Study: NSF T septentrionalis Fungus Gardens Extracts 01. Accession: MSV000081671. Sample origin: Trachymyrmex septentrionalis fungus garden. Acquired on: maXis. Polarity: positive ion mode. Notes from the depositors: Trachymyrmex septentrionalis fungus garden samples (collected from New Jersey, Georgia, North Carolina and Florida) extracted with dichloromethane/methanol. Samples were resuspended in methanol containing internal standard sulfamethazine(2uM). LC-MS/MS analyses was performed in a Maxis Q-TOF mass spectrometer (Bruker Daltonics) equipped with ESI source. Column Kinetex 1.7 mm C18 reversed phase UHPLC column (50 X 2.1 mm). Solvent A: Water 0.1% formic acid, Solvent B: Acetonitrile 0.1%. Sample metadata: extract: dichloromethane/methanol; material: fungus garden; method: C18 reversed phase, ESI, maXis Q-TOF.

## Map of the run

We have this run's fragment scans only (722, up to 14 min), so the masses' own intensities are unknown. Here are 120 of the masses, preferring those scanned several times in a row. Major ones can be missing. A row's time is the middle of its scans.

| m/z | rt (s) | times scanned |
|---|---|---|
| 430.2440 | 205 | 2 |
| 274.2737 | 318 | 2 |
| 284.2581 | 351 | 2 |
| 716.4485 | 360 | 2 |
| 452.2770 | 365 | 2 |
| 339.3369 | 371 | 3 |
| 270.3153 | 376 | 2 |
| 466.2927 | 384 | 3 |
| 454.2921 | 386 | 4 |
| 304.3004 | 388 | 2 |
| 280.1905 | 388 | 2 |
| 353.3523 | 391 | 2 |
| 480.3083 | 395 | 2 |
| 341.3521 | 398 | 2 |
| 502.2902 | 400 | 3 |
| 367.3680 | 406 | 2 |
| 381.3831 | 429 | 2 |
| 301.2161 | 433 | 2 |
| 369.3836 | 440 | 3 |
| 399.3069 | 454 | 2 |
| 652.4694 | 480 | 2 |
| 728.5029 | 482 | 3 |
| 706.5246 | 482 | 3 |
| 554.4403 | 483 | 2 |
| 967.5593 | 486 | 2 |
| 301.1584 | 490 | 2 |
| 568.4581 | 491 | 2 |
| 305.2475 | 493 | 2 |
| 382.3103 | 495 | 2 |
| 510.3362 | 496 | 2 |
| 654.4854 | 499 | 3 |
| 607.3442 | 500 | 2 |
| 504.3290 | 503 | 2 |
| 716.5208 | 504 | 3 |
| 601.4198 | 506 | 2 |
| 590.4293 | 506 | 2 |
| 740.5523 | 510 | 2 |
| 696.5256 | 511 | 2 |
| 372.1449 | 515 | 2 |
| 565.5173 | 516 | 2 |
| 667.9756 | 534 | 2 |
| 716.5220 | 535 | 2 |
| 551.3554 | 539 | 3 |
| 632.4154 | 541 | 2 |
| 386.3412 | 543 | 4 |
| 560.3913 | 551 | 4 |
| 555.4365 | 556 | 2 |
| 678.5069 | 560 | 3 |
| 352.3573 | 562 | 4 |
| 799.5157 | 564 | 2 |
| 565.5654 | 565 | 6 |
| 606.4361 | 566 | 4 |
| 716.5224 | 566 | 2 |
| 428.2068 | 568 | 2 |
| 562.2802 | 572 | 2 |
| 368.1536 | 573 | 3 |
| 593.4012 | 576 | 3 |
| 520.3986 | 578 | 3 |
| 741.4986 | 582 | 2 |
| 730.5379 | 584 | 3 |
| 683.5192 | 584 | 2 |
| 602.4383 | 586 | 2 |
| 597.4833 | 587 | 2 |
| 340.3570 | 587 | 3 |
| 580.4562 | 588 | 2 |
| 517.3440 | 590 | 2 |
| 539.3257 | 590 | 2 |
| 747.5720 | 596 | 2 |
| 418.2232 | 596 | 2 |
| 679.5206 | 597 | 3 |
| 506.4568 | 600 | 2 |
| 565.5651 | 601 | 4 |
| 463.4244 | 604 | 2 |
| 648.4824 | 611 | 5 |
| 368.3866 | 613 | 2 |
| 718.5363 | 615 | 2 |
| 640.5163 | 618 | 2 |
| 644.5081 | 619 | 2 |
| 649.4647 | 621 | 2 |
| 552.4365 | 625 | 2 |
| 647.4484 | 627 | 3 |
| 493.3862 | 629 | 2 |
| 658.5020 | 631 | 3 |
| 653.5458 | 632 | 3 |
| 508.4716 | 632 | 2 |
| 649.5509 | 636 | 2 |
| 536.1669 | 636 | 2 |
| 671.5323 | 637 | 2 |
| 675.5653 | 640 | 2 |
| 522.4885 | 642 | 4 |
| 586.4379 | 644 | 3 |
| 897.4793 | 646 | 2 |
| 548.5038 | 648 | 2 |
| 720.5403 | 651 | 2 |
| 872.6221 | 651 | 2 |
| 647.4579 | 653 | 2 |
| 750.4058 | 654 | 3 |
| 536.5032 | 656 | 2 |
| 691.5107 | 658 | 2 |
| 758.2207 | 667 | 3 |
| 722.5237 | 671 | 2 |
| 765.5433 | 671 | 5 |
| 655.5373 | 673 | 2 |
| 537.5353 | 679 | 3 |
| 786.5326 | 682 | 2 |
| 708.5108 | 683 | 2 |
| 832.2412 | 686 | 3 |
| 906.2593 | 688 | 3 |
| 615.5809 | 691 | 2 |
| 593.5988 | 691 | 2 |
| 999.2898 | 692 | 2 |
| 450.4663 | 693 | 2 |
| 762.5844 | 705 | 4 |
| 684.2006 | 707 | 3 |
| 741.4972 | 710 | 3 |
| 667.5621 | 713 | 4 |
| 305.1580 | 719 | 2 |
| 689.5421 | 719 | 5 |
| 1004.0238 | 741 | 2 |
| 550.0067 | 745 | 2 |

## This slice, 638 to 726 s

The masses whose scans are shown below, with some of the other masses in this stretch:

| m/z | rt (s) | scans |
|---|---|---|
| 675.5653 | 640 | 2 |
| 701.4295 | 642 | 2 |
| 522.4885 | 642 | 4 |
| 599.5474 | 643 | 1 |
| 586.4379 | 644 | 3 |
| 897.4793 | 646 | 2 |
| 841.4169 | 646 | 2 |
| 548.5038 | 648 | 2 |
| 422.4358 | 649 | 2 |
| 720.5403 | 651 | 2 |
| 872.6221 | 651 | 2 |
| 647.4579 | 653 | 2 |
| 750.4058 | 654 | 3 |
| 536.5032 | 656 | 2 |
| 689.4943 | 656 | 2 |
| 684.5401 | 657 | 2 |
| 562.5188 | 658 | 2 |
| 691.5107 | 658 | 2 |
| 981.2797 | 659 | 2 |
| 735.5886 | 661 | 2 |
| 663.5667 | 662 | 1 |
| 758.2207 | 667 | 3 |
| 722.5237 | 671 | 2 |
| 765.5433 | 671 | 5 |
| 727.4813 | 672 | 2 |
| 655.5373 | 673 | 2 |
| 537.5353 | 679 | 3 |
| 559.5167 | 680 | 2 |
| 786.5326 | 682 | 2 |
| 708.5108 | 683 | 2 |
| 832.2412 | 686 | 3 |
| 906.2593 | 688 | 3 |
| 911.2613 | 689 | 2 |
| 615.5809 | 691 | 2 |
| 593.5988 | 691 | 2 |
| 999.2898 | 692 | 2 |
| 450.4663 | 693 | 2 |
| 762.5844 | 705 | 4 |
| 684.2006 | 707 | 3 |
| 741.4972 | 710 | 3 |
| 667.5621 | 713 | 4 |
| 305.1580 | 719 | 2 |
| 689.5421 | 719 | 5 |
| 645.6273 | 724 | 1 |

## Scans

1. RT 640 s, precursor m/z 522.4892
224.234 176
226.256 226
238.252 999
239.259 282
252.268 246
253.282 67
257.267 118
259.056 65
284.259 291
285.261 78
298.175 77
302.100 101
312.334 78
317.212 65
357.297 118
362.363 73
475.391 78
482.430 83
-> Tentative composition C33H64NO3+. This scan alone may not settle the call. Confidence 0.70.
Peaks:
238.252: C16H32N+
252.268: C17H34N+
284.259: C17H34NO2+

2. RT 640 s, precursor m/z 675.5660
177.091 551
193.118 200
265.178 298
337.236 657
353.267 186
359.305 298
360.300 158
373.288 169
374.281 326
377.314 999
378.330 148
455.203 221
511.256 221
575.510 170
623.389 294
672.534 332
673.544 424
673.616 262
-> Tentative formulas, best first: C41H75N2O5+ 0.13.

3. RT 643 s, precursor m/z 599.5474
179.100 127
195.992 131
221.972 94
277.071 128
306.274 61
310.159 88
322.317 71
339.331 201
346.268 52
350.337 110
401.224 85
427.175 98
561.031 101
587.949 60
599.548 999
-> Tentative composition C37H72N2NaO2+. Another ion of the same compound would help confirm this.

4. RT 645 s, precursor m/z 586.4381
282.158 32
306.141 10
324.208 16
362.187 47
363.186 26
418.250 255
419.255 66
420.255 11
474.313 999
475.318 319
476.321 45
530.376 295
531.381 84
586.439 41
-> Ion C36H61NO3P+, likely [M+H]+ of C36H60NO3P; structure open. Confidence 0.82. Likely class: Benzene and substituted derivatives.
Peaks:
362.187: C20H29NO3P+
418.250: C24H37NO3P+ (loss of C12H24)
474.313: C28H45NO3P+ (loss of C8H16)
530.376: C32H53NO3P+ (loss of C4H8)
586.439: C36H61NO3P+ (precursor)
Ranked candidates for C36H60NO3P [M+H]+:
CCCCN(CCCC)P(=O)(Oc1ccc(C(C)(C)C)cc1C(C)(C)C)Oc1ccc(C(C)(C)C)cc1C(C)(C)C (in silico): 0.11
CC(C)(C)c1cc(C(C)(C)C)c(OP(N)(=O)Oc2c(C(C)(C)C)cc(C(C)(C)C)cc2C(C)(C)C)c(C(C)(C)C)c1 (in silico): 0.03
none of these: 0.86

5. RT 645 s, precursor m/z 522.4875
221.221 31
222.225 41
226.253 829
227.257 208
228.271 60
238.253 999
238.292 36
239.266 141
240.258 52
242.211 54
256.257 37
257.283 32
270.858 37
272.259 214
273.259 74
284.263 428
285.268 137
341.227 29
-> Tentative composition C33H64NO3+. This scan alone may not settle the call. Confidence 0.70.
Peaks:
226.253: C15H32N+
238.253: C16H32N+
242.211: C14H28NO2+
272.259: C16H34NO2+

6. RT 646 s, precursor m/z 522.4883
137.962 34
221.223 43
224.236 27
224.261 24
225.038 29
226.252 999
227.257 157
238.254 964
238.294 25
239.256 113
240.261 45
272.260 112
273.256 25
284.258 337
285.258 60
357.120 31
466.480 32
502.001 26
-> Tentative composition C33H64NO3+. This scan alone may not settle the call.

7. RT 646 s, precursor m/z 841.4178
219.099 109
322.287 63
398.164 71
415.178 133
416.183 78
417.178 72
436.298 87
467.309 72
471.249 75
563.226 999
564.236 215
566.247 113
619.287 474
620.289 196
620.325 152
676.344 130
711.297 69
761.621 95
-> Tentatively CC(C)(C)c1cc(CCC(=O)OCC(COC(=O)CCc2ccc(O)cc2)(COC(=O)CCc2ccc(O)cc2)COC(=O)CCc2ccc(O)cc2)cc(C(C)(C)C)c1O (C49H60O12, [M+H]+). Confidence 0.59. Likely class: Carboxylic acids and derivatives. This scan alone may not settle the call.
Peaks:
563.226: C32H35O9+
564.236: C32H36O9+•
619.287: C36H43O9+
676.344: C36H52O12+•
Ranked candidates for C49H60O12 [M+H]+:
CC(C)(C)c1cc(CCC(=O)OCC(COC(=O)CCc2ccc(O)cc2)(COC(=O)CCc2ccc(O)cc2)COC(=O)CCc2ccc(O)cc2)cc(C(C)(C)C)c1O: 0.59
none of these: 0.41

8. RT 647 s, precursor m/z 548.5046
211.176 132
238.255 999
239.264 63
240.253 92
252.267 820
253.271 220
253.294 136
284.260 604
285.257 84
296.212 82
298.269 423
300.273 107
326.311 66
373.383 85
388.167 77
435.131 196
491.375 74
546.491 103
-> Tentative composition C35H66NO3+. This scan alone may not settle the call.

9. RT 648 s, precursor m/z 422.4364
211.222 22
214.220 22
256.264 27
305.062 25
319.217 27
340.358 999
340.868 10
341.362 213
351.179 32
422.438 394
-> Tentative composition C28H56NO+. This scan alone may not settle the call. Confidence 0.87.
Peaks:
340.358: C22H46NO+ (loss of C6H10)
422.438: C28H56NO+ (precursor)
Ranked candidates for C28H55NO [M+H]+:
N-cyclohexyldocosanamide, CCCCCCCCCCCCCCCCCCCCCC(=O)NC1CCCCC1: 0.31
none of these: 0.69

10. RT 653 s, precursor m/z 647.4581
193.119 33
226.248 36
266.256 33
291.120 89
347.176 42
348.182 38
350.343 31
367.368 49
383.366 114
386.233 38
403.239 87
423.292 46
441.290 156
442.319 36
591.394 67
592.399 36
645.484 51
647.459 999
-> Ion formula C42H64O3P+; adduct and structure open. This scan alone may not settle the call.

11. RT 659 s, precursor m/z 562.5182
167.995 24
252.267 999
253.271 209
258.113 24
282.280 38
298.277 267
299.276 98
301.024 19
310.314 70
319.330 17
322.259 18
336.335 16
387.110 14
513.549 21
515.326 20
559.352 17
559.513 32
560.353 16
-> A weak lead: Cer 36:3;O2, C36H67NO3, [M+H]+. This scan alone may not settle the call. Confidence 0.54.
Peaks:
252.267: C17H34N+

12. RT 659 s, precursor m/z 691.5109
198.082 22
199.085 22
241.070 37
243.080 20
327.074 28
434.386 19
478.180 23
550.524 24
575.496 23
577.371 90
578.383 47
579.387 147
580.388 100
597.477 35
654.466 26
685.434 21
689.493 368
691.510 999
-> Tentative composition C39H72NaO8+. Another ion of the same compound would help confirm this.

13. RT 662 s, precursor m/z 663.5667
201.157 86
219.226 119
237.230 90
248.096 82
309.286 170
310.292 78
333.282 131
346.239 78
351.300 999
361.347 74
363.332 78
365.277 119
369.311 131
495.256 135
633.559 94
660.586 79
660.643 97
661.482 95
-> Tentative composition C40H75N2O5+. Confidence 0.81. Likely class: Carboxylic acids and derivatives.
Peaks:
346.239: C21H32NO3+
351.300: C21H39N2O2+
361.347: C25H45O+
369.311: C21H41N2O3+
633.559: C39H73N2O4+ (loss of CH2O)

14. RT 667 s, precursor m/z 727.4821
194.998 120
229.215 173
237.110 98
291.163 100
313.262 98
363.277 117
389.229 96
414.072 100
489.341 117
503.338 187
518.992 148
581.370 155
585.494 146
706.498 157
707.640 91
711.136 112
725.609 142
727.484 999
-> Tentative composition C45H69NaO4P+. Another ion of the same compound would help confirm this.

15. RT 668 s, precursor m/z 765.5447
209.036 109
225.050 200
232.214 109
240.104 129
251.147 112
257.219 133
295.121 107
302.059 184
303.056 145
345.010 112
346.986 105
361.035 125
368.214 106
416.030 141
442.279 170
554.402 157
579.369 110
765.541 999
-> Tentative composition C40H79NO10P+. The selected precursor is its M+1 isotope peak.

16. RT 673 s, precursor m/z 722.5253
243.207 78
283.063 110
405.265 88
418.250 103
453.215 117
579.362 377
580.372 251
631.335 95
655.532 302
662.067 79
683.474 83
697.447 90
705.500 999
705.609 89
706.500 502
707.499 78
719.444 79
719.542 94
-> Tentative composition C45H73NO4P+. Another ion of the same compound would help confirm this.

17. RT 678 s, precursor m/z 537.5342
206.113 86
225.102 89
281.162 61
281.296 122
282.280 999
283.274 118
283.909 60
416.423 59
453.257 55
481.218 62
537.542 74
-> Tentative composition C34H69N2O2+. Confidence 0.81.
Peaks:
281.296: C18H37N2+
282.280: C18H36NO+
283.274: C17H35N2O+
Ranked candidates for C34H68N2O2 [M+H]+:
N-[2-(hexadecanoylamino)ethyl]hexadecanamide, CCCCCCCCCCCCCCCC(=O)NCCNC(=O)CCCCCCCCCCCCCCC: 0.43
2-hexyl-N-[2-(2-hexyldecanoylamino)ethyl]decanamide, CCCCCCCCC(CCCCCC)C(=O)NCCNC(=O)C(CCCCCC)CCCCCCCC: 0.07
none of these: 0.50

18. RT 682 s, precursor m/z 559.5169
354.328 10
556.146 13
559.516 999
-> Ion formula C34H68N2NaO2+; adduct and structure open. Another ion of the same compound would help confirm this.

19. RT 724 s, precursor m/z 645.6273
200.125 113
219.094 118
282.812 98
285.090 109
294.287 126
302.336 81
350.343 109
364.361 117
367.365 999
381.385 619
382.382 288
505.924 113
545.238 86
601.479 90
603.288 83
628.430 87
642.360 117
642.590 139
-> Tentative composition C42H81N2O2+.

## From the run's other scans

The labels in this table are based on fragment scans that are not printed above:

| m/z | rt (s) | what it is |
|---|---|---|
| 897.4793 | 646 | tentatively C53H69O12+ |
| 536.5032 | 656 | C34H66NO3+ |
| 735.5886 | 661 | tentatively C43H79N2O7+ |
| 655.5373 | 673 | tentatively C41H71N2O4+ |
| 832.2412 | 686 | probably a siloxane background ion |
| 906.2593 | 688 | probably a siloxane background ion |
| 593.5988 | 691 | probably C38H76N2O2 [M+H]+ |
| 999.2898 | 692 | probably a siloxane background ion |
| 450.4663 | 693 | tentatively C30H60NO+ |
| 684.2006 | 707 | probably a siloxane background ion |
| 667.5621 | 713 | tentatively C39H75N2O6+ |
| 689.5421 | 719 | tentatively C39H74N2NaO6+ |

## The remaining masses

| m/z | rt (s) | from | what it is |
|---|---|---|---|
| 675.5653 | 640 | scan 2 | unlabelled |
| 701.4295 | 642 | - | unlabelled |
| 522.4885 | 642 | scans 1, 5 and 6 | tentatively C33H64NO3+ |
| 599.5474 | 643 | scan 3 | tentatively C37H72N2NaO2+ |
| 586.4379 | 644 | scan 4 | probably C36H60NO3P [M+H]+ |
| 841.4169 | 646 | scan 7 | tentatively CC(C)(C)c1cc(CCC(=O)OCC(COC(=O)CCc2ccc(O)cc2)(COC(=O)CCc2ccc(O)cc2)COC(=O)CCc2ccc(O)cc2)cc(C(C)(C)C)c1O, C49H60O12 [M+H]+, usually a lab contaminant |
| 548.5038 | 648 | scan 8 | tentatively C35H66NO3+ |
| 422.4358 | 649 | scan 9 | tentatively C28H56NO+ |
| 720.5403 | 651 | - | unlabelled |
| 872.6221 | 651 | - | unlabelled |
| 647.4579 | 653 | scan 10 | probably C42H64O3P+ |
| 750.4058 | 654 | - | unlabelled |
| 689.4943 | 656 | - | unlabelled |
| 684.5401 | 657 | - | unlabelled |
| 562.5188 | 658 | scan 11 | tentatively Cer 36:3;O2, C36H67NO3 [M+H]+ |
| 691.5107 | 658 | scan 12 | tentatively C39H72NaO8+ |
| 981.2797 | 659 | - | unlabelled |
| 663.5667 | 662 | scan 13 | tentatively C40H75N2O5+ |
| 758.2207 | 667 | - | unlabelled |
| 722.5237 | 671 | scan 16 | tentatively C45H73NO4P+ |
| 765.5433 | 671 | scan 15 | perhaps an isotope peak of C40H79NO10P+ |
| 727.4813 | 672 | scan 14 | tentatively C45H69NaO4P+ |
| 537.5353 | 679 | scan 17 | tentatively C34H69N2O2+ |
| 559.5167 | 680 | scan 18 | probably C34H68N2NaO2+ |
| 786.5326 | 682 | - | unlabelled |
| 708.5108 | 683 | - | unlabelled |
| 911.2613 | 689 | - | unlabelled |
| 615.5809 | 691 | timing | probably [M+Na]+ of the molecule that gives 593.5988 (C38H76N2O2) |
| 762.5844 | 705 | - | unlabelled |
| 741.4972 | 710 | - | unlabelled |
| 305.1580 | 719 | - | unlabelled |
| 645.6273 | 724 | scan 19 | tentatively C42H81N2O2+ |

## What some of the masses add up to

- At 691 s, 2 masses probably come from one molecule, C38H76N2O2: 593.5988 [M+H]+ and 615.5809 [M+Na]+.